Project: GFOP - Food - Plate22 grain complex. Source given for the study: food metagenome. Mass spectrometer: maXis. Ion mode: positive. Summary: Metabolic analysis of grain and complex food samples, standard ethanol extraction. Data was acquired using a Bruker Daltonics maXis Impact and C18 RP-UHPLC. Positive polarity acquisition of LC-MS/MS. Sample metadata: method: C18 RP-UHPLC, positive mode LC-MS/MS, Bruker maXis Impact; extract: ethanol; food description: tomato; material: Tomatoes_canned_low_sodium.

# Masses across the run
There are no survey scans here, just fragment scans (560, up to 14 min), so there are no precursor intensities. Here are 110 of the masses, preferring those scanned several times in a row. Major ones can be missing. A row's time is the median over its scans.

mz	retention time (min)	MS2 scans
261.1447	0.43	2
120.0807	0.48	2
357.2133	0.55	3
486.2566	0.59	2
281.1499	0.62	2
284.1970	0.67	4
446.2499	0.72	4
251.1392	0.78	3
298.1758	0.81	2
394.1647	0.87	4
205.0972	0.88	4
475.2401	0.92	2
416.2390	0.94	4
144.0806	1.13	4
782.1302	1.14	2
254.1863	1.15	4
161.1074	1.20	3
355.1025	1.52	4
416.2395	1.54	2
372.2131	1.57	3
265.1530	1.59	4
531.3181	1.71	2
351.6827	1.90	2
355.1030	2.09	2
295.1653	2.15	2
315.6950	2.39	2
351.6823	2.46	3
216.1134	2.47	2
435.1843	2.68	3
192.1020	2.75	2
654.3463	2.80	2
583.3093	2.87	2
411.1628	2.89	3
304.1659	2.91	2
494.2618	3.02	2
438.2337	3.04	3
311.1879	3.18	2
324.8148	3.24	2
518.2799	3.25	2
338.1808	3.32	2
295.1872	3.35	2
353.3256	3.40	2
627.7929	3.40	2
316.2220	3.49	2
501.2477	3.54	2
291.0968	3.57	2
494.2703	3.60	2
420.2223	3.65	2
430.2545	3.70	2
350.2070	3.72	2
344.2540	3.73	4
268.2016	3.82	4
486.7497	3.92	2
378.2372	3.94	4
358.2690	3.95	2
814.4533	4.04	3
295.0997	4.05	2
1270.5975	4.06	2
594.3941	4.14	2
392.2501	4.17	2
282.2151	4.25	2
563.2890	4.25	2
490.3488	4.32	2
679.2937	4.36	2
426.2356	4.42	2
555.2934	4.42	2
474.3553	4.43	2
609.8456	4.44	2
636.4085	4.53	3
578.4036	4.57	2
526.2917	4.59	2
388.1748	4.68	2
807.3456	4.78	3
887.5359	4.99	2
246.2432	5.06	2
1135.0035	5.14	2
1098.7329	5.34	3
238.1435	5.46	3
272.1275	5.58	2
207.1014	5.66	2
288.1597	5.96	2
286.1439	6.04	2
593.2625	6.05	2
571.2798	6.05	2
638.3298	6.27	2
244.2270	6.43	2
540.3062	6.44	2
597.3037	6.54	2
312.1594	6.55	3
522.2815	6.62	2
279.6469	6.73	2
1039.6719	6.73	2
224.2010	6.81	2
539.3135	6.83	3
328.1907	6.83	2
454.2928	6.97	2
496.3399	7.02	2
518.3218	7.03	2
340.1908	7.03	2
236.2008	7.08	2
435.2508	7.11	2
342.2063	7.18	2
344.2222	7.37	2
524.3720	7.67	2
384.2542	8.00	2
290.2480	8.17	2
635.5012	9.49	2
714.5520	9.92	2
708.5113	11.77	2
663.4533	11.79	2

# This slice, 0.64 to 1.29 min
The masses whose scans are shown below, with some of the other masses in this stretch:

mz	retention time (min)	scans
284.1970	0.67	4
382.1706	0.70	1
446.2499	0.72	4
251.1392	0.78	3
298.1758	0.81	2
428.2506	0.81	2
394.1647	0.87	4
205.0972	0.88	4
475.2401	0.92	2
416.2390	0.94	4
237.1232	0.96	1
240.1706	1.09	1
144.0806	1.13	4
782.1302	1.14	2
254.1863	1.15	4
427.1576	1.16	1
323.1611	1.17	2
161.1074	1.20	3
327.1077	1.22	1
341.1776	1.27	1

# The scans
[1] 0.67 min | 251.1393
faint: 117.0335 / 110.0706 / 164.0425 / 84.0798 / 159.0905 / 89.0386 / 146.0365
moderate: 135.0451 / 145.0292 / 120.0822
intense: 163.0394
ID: Ion formula probably C13H19N2O3+. Another ion of the same compound would help confirm this.
Annotated peaks:
  m/z 163.0394 C9H7O3+
  m/z 159.0905 C10H11N2+
  m/z 117.0335 C8H5O+
  m/z 89.0386 C7H5+
  m/z 84.0798 C5H10N+

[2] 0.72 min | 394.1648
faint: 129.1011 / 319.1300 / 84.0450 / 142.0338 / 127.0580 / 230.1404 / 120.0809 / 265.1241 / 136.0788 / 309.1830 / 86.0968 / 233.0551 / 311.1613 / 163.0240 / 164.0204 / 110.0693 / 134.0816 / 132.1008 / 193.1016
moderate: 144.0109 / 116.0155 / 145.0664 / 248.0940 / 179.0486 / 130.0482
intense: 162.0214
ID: C15H28N3O7S+; most likely C15H27N3O7S as [M+H]+. No structure assigned. Class: Carboxylic acids and derivatives.
Annotated peaks:
  m/z 319.1300 C13H23N2O5S+
  m/z 311.1613 C15H23N2O5+
  m/z 248.0940 C10H18NO4S+
  m/z 162.0214 C5H8NO3S+
  m/z 144.0109 C5H6NO2S+
  m/z 142.0338 C2H8NO6+
  m/z 136.0788 C5H14NOS+
  m/z 134.0816 C5H12NO3+
  m/z 132.1008 C6H14NO2+
  m/z 127.0580 C7H11S+
  m/z 116.0155 C4H6NOS+
  m/z 86.0968 C5H12N+
  m/z 84.0450 C4H6NO+
Structure candidates for C15H27N3O7S [M+H]+, most likely first:
  NC(CCC(=O)NC(CSCCCCCO)C(=O)NCC(=O)O)C(=O)O: 0.09
  CC(C)(CCO)SCC(NC(=O)CCC(N)C(=O)O)C(=O)NCC(=O)O: 0.09
  CCCC(O)CSCC(NC(=O)CCC(N)C(=O)O)C(=O)NCC(=O)O: 0.05
  not listed: 0.77

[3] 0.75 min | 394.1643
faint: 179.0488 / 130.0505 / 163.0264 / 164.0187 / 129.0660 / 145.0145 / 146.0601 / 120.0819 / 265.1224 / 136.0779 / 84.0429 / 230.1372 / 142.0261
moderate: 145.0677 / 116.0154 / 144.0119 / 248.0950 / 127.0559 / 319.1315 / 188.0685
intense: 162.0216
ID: C15H28N3O7S+; most likely C15H27N3O7S as [M+H]+. No structure assigned. Class: Carboxylic acids and derivatives.
Annotated peaks:
  m/z 319.1315 C13H23N2O5S+
  m/z 265.1224 C10H21N2O4S+
  m/z 248.0950 C10H18NO4S+
  m/z 230.1372 C11H20NO4+
  m/z 164.0187 C4H6NO6+
  m/z 162.0216 C5H8NO3S+
  m/z 146.0601 C9H8NO+
  m/z 145.0677 C7H13OS+
  m/z 144.0119 C5H6NO2S+
  m/z 136.0779 C5H14NOS+
  m/z 130.0505 C5H8NO3+
  m/z 129.0660 C5H9N2O2+
  m/z 116.0154 C4H6NOS+
Structure candidates for C15H27N3O7S [M+H]+, most likely first:
  NC(CCC(=O)NC(CSCCCCCO)C(=O)NCC(=O)O)C(=O)O: 0.09
  CC(C)(CCO)SCC(NC(=O)CCC(N)C(=O)O)C(=O)NCC(=O)O: 0.09
  CCCC(O)CSCC(NC(=O)CCC(N)C(=O)O)C(=O)NCC(=O)O: 0.05
  not listed: 0.77

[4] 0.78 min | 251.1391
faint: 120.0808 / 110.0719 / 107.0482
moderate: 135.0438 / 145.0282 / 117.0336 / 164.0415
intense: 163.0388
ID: Likely Caffeoyl putrescin, NCCCCNC(=O)C=Cc1ccc(O)c(O)c1 (C13H18N2O3, [M+H]+). Class: Cinnamic acids and derivatives.
Annotated peaks:
  m/z 163.0388 C9H7O3+ caffeoyl acylium
  m/z 135.0438 C8H7O2+
  m/z 117.0336 C8H5O+
  m/z 107.0482 C7H7O+
Structure candidates for C13H18N2O3 [M+H]+, most likely first:
  Caffeoyl putrescin, NCCCCNC(=O)C=Cc1ccc(O)c(O)c1: 0.88
  not listed: 0.12

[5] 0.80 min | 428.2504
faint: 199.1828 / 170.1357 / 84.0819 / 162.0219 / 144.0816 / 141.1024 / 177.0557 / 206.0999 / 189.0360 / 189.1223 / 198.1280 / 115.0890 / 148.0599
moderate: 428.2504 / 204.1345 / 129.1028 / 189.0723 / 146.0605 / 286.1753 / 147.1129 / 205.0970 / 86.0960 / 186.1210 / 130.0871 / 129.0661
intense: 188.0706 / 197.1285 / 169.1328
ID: Ion formula probably C19H34N5O6+. Another ion of the same compound would help confirm this.
Annotated peaks:
  m/z 428.2504 C19H34N5O6+ (precursor)
  m/z 286.1753 C13H24N3O4+
  m/z 205.0970 C11H13N2O2+
  m/z 204.1345 C8H18N3O3+
  m/z 198.1280 C14H16N+
  m/z 197.1285 C10H17N2O2+
  m/z 189.1223 C8H17N2O3+
  m/z 188.0706 C11H10NO2+
  m/z 169.1328 C9H17N2O+
  m/z 148.0599 C5H10NO4+
  m/z 147.1129 C6H15N2O2+
  m/z 146.0605 C9H8NO+
  m/z 141.1024 C7H13N2O+
  m/z 129.0661 C5H9N2O2+
  m/z 86.0960 C5H12N+

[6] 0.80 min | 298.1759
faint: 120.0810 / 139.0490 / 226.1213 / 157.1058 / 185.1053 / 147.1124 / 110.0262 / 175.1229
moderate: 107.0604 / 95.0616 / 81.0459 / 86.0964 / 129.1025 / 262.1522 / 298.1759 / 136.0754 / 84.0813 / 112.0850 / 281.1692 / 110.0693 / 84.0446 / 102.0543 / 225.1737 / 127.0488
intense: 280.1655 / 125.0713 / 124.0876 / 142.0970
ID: C14H24N3O4+; most likely C14H23N3O4 as [M+H]+. No structure assigned. Class: Fatty Acyls.
Annotated peaks:
  m/z 298.1759 C14H24N3O4+ (precursor)
  m/z 280.1655 C14H22N3O3+
  m/z 175.1229 C11H15N2+
  m/z 147.1124 C6H15N2O2+
  m/z 142.0970 C6H12N3O+
  m/z 139.0490 C6H7N2O2+
  m/z 136.0754 C8H10NO+
  m/z 125.0713 C6H9N2O+
  m/z 124.0876 C6H10N3+
  m/z 107.0604 C6H7N2+
  m/z 102.0543 C4H8NO2+
  m/z 86.0964 C5H12N+
  m/z 84.0813 C5H10N+
  m/z 84.0446 C4H6NO+
Structure candidates for C14H23N3O4 [M+H]+, most likely first:
  O=C(O)CCCCCCC(=O)NC(CO)Cc1cnc[nH]1 (in silico): 0.20
  not listed: 0.80

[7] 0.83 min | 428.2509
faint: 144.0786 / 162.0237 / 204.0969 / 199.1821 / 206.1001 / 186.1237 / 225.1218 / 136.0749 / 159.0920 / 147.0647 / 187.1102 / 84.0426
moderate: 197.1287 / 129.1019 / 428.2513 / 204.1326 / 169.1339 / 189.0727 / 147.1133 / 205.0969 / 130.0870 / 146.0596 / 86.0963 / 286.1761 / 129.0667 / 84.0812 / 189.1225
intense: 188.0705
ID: Ion formula probably C19H34N5O6+. Another ion of the same compound would help confirm this.
Annotated peaks:
  m/z 428.2513 C19H34N5O6+ (precursor)
  m/z 286.1761 C13H24N3O4+
  m/z 205.0969 C11H13N2O2+
  m/z 204.0969 C7H14N3O4+
  m/z 197.1287 C10H17N2O2+
  m/z 189.1225 C8H17N2O3+
  m/z 188.0705 C11H10NO2+
  m/z 186.1237 C8H16N3O2+
  m/z 169.1339 C9H17N2O+
  m/z 159.0920 C10H11N2+
  m/z 147.1133 C6H15N2O2+
  m/z 146.0596 C9H8NO+
  m/z 136.0749 C8H10NO+
  m/z 130.0870 C6H12NO2+
  m/z 86.0963 C5H12N+
  m/z 84.0812 C5H10N+

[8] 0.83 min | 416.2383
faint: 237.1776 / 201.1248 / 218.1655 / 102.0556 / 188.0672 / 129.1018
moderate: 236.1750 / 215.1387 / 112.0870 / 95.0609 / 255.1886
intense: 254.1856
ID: C19H34N3O7+; most likely C19H33N3O7 as [M+H]+. No structure assigned.
Annotated peaks:
  m/z 254.1856 C13H24N3O2+
  m/z 236.1750 C13H22N3O+
  m/z 218.1655 C13H20N3+
  m/z 215.1387 C10H19N2O3+
  m/z 188.0672 C6H10N3O4+
  m/z 112.0870 C5H10N3+
  m/z 102.0556 C4H8NO2+
  m/z 95.0609 C5H7N2+

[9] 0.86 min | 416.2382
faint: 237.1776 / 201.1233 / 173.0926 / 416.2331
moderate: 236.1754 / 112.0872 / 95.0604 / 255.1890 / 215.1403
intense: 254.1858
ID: C19H34N3O7+; most likely C19H33N3O7 as [M+H]+. No structure assigned.
Annotated peaks:
  m/z 254.1858 C13H24N3O2+
  m/z 236.1754 C13H22N3O+
  m/z 215.1403 C13H17N3+•
  m/z 201.1233 C9H17N2O3+
  m/z 173.0926 C7H13N2O3+
  m/z 112.0872 C5H10N3+
  m/z 95.0604 C5H7N2+

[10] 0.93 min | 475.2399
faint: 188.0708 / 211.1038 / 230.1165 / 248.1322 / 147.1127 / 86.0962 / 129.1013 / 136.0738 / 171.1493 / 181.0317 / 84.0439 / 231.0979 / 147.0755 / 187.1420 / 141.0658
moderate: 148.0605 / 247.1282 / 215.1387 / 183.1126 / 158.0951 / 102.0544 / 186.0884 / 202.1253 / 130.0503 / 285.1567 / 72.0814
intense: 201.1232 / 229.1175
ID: C20H35N4O9+; most likely C20H34N4O9 as [M+H]+. No structure assigned. Class: Polypeptides.
Annotated peaks:
  m/z 247.1282 C10H19N2O5+
  m/z 231.0979 C9H15N2O5+
  m/z 230.1165 C14H16NO2+
  m/z 229.1175 C10H17N2O4+
  m/z 215.1387 C10H19N2O3+
  m/z 211.1038 C5H15N4O5+
  m/z 201.1232 C9H17N2O3+
  m/z 188.0708 C11H10NO2+
  m/z 183.1126 C9H15N2O2+
  m/z 171.1493 C9H19N2O+
  m/z 148.0605 C5H10NO4+
  m/z 147.1127 C6H15N2O2+
  m/z 147.0755 C5H11N2O3+
  m/z 141.0658 C6H9N2O2+
  m/z 130.0503 C5H8NO3+
  m/z 102.0544 C4H8NO2+
  m/z 86.0962 C5H12N+
  m/z 84.0439 C4H6NO+
  m/z 72.0814 C4H10N+

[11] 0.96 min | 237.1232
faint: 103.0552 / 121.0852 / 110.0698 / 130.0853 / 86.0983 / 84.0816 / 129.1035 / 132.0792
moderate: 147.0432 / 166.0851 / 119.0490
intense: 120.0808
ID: C12H17N2O3+; most likely C12H16N2O3 as [M+H]+. No structure assigned. Class: Carboxylic acids and derivatives.
Annotated peaks:
  m/z 166.0851 C9H12NO2+
  m/z 147.0432 C9H7O2+
  m/z 130.0853 C6H12NO2+
  m/z 119.0490 C8H7O+
  m/z 84.0816 C5H10N+
Structure candidates for C12H16N2O3 [M+H]+, most likely first:
  2-(ethylcarbamoylamino)-3-phenylpropanoic acid, CCNC(=O)NC(Cc1ccccc1)C(=O)O: 0.14
  Ala-phe, CC(N)C(=O)NC(Cc1ccccc1)C(=O)O: 0.11
  beta-Ala-Phe, NCCC(=O)NC(Cc1ccccc1)C(=O)O: 0.05
  not listed: 0.70

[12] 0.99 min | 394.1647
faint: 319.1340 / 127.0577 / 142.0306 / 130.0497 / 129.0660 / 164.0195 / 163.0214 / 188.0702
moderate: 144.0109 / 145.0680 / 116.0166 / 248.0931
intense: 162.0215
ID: C15H28N3O7S+; most likely C15H27N3O7S as [M+H]+. No structure assigned. Class: Carboxylic acids and derivatives.
Annotated peaks:
  m/z 188.0702 C11H10NO2+
  m/z 164.0195 C4H6NO6+
  m/z 163.0214 C9H7OS+
  m/z 162.0215 C5H8NO3S+
  m/z 145.0680 C7H13OS+
  m/z 144.0109 C5H6NO2S+
  m/z 130.0497 C5H8NO3+
  m/z 129.0660 C5H9N2O2+
  m/z 127.0577 C7H11S+
  m/z 116.0166 C4H6NOS+
Structure candidates for C15H27N3O7S [M+H]+, most likely first:
  NC(CCC(=O)NC(CSCCCCCO)C(=O)NCC(=O)O)C(=O)O: 0.09
  CC(C)(CCO)SCC(NC(=O)CCC(N)C(=O)O)C(=O)NCC(=O)O: 0.09
  CCCC(O)CSCC(NC(=O)CCC(N)C(=O)O)C(=O)NCC(=O)O: 0.05
  not listed: 0.77

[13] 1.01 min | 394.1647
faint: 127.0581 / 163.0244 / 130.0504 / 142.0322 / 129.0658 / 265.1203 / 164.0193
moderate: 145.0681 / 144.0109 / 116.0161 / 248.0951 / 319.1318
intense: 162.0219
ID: C15H28N3O7S+; most likely C15H27N3O7S as [M+H]+. No structure assigned. Class: Carboxylic acids and derivatives.
Annotated peaks:
  m/z 319.1318 C13H23N2O5S+
  m/z 265.1203 C10H21N2O4S+
  m/z 248.0951 C10H18NO4S+
  m/z 164.0193 C4H6NO6+
  m/z 162.0219 C5H8NO3S+
  m/z 145.0681 C7H13OS+
  m/z 144.0109 C5H6NO2S+
  m/z 142.0322 C6H8NOS+
  m/z 130.0504 C5H8NO3+
  m/z 129.0658 C5H9N2O2+
  m/z 127.0581 C7H11S+
  m/z 116.0161 C4H6NOS+
Structure candidates for C15H27N3O7S [M+H]+, most likely first:
  NC(CCC(=O)NC(CSCCCCCO)C(=O)NCC(=O)O)C(=O)O: 0.09
  CC(C)(CCO)SCC(NC(=O)CCC(N)C(=O)O)C(=O)NCC(=O)O: 0.09
  CCCC(O)CSCC(NC(=O)CCC(N)C(=O)O)C(=O)NCC(=O)O: 0.05
  not listed: 0.77

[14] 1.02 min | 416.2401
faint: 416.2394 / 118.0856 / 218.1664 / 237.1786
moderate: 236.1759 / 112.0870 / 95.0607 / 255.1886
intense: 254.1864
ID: C19H34N3O7+; most likely C19H33N3O7 as [M+H]+. No structure assigned.
Annotated peaks:
  m/z 416.2394 C19H34N3O7+ (precursor)
  m/z 254.1864 C13H24N3O2+
  m/z 236.1759 C13H22N3O+
  m/z 118.0856 C5H12NO2+
  m/z 112.0870 C5H10N3+
  m/z 95.0607 C5H7N2+

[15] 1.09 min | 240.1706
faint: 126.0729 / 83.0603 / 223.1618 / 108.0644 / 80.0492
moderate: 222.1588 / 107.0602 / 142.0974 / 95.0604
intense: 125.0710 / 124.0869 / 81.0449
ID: Likely CCCCCC(=O)NC(CO)Cc1cnc[nH]1 (C12H21N3O2, [M+H]+). Class: Fatty Acyls.
Annotated peaks:
  m/z 222.1588 C12H20N3O+
  m/z 142.0974 C6H12N3O+
  m/z 125.0710 C6H9N2O+
  m/z 124.0869 C6H10N3+
  m/z 107.0602 C6H7N2+
  m/z 95.0604 C5H7N2+
  m/z 83.0603 C4H7N2+
  m/z 81.0449 C4H5N2+
  m/z 80.0492 C5H6N+
Structure candidates for C12H21N3O2 [M+H]+, most likely first:
  CCCCCC(=O)NC(CO)Cc1cnc[nH]1: 0.72
  not listed: 0.28

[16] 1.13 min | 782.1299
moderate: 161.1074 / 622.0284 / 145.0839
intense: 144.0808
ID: By mass alone: 161.1074 C10H13N2+, 144.0808 C10H10N+. No formula scored well. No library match.

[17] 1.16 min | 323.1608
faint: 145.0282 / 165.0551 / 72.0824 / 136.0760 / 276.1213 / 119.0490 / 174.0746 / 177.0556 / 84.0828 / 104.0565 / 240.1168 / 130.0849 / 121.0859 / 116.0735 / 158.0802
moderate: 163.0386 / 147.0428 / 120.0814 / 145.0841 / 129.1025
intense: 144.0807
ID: C16H23N2O5+; most likely C16H22N2O5 as [M+H]+. No structure assigned.
Annotated peaks:
  m/z 276.1213 C15H18NO4+
  m/z 165.0551 C9H9O3+
  m/z 163.0386 C9H7O3+
  m/z 158.0802 C7H12NO3+
  m/z 147.0428 C9H7O2+
  m/z 145.0282 C9H5O2+
  m/z 144.0807 C10H10N+
  m/z 136.0760 C8H10NO+
  m/z 119.0490 C8H7O+
Structure candidates for C16H22N2O5 [M+H]+, most likely first:
  OCC1OC(O)C(NCCc2c[nH]c3ccccc23)C(O)C1O (in silico): 0.09
  O=CC(NCCc1c[nH]c2ccccc12)C(O)C(O)C(O)CO (in silico): 0.03
  OCC1OC(NCCc2c[nH]c3ccccc23)C(O)C(O)C1O (in silico): 0.03
  not listed: 0.85

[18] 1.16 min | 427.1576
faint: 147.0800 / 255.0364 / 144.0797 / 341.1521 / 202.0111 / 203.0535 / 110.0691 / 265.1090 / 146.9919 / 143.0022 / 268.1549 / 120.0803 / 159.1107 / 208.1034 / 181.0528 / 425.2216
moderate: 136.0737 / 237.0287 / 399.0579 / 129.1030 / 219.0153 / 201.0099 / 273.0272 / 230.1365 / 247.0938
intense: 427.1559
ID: Neutral losses: C6H12O6 to 247.0938. By mass alone: 144.0797 C10H10N+. No formula scored well. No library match.

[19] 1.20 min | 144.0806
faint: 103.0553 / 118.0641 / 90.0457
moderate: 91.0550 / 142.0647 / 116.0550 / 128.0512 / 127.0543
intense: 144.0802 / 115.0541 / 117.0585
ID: Composition C10H10N+; not identified further. Another ion of the same compound would help confirm this.

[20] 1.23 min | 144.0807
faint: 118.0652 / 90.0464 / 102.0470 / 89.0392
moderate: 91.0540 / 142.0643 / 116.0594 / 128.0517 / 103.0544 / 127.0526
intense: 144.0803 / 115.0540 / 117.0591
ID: Composition C10H10N+; not identified further. Class: Indoles and derivatives.
Annotated peaks:
  m/z 144.0803 C10H10N+ (precursor)
  m/z 115.0540 C9H7+
  m/z 103.0544 C8H7+
  m/z 91.0540 C7H7+
  m/z 89.0392 C7H5+

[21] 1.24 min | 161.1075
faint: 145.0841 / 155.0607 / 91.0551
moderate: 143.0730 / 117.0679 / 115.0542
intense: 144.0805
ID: Likely Tryptamine, NCCc1c[nH]c2ccccc12 (C10H12N2, [M+H]+). Class: Indoles and derivatives.
Annotated peaks:
  m/z 144.0805 C10H10N+
  m/z 143.0730 C10H9N+•
  m/z 115.0542 C9H7+
  m/z 91.0551 C7H7+
Structure candidates for C10H12N2 [M+H]+, most likely first:
  Tryptamine, NCCc1c[nH]c2ccccc12: 0.83
  not listed: 0.17

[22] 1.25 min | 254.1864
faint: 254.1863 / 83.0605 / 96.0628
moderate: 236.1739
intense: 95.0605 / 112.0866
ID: C13H24N3O2+; most likely C13H23N3O2 as [M+H]+. No structure assigned. Class: Fatty Acyls.
Annotated peaks:
  m/z 254.1863 C13H24N3O2+ (precursor)
  m/z 112.0866 C5H10N3+
  m/z 95.0605 C5H7N2+
  m/z 83.0605 C4H7N2+
Structure candidates for C13H23N3O2 [M+H]+, most likely first:
  CCCCCC(O)CC(=O)NCCc1cnc[nH]1 (in silico): 0.14
  not listed: 0.86

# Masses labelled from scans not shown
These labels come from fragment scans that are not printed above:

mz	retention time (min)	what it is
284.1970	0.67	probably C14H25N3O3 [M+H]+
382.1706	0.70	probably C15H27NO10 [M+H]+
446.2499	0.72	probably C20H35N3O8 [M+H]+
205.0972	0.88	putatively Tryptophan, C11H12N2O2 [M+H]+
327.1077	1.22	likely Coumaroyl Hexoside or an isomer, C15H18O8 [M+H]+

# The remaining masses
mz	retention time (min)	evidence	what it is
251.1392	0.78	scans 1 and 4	likely Caffeoyl putrescin, C13H18N2O3 [M+H]+
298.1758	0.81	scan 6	probably C14H23N3O4 [M+H]+
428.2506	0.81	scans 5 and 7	tentatively C19H34N5O6+
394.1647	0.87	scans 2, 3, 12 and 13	probably C15H27N3O7S [M+H]+
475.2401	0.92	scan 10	probably C20H34N4O9 [M+H]+
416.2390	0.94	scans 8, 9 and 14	probably C19H33N3O7 [M+H]+
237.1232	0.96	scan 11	probably C12H16N2O3 [M+H]+
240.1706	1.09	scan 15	likely CCCCCC(=O)NC(CO)Cc1cnc[nH]1, C12H21N3O2 [M+H]+
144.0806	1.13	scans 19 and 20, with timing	probably [M+H-NH3]+ of the molecule that gives 161.1074 (likely Tryptamine)
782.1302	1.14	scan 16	no label
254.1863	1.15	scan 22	probably C13H23N3O2 [M+H]+
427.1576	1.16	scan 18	no label
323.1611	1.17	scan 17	probably C16H22N2O5 [M+H]+
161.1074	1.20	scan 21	likely Tryptamine, C10H12N2 [M+H]+
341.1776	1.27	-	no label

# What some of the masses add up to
- At 1.20 min, 2 masses probably come from one molecule, likely Tryptamine (C10H12N2): 161.1074 [M+H]+ and 144.0806 [M+H-NH3]+.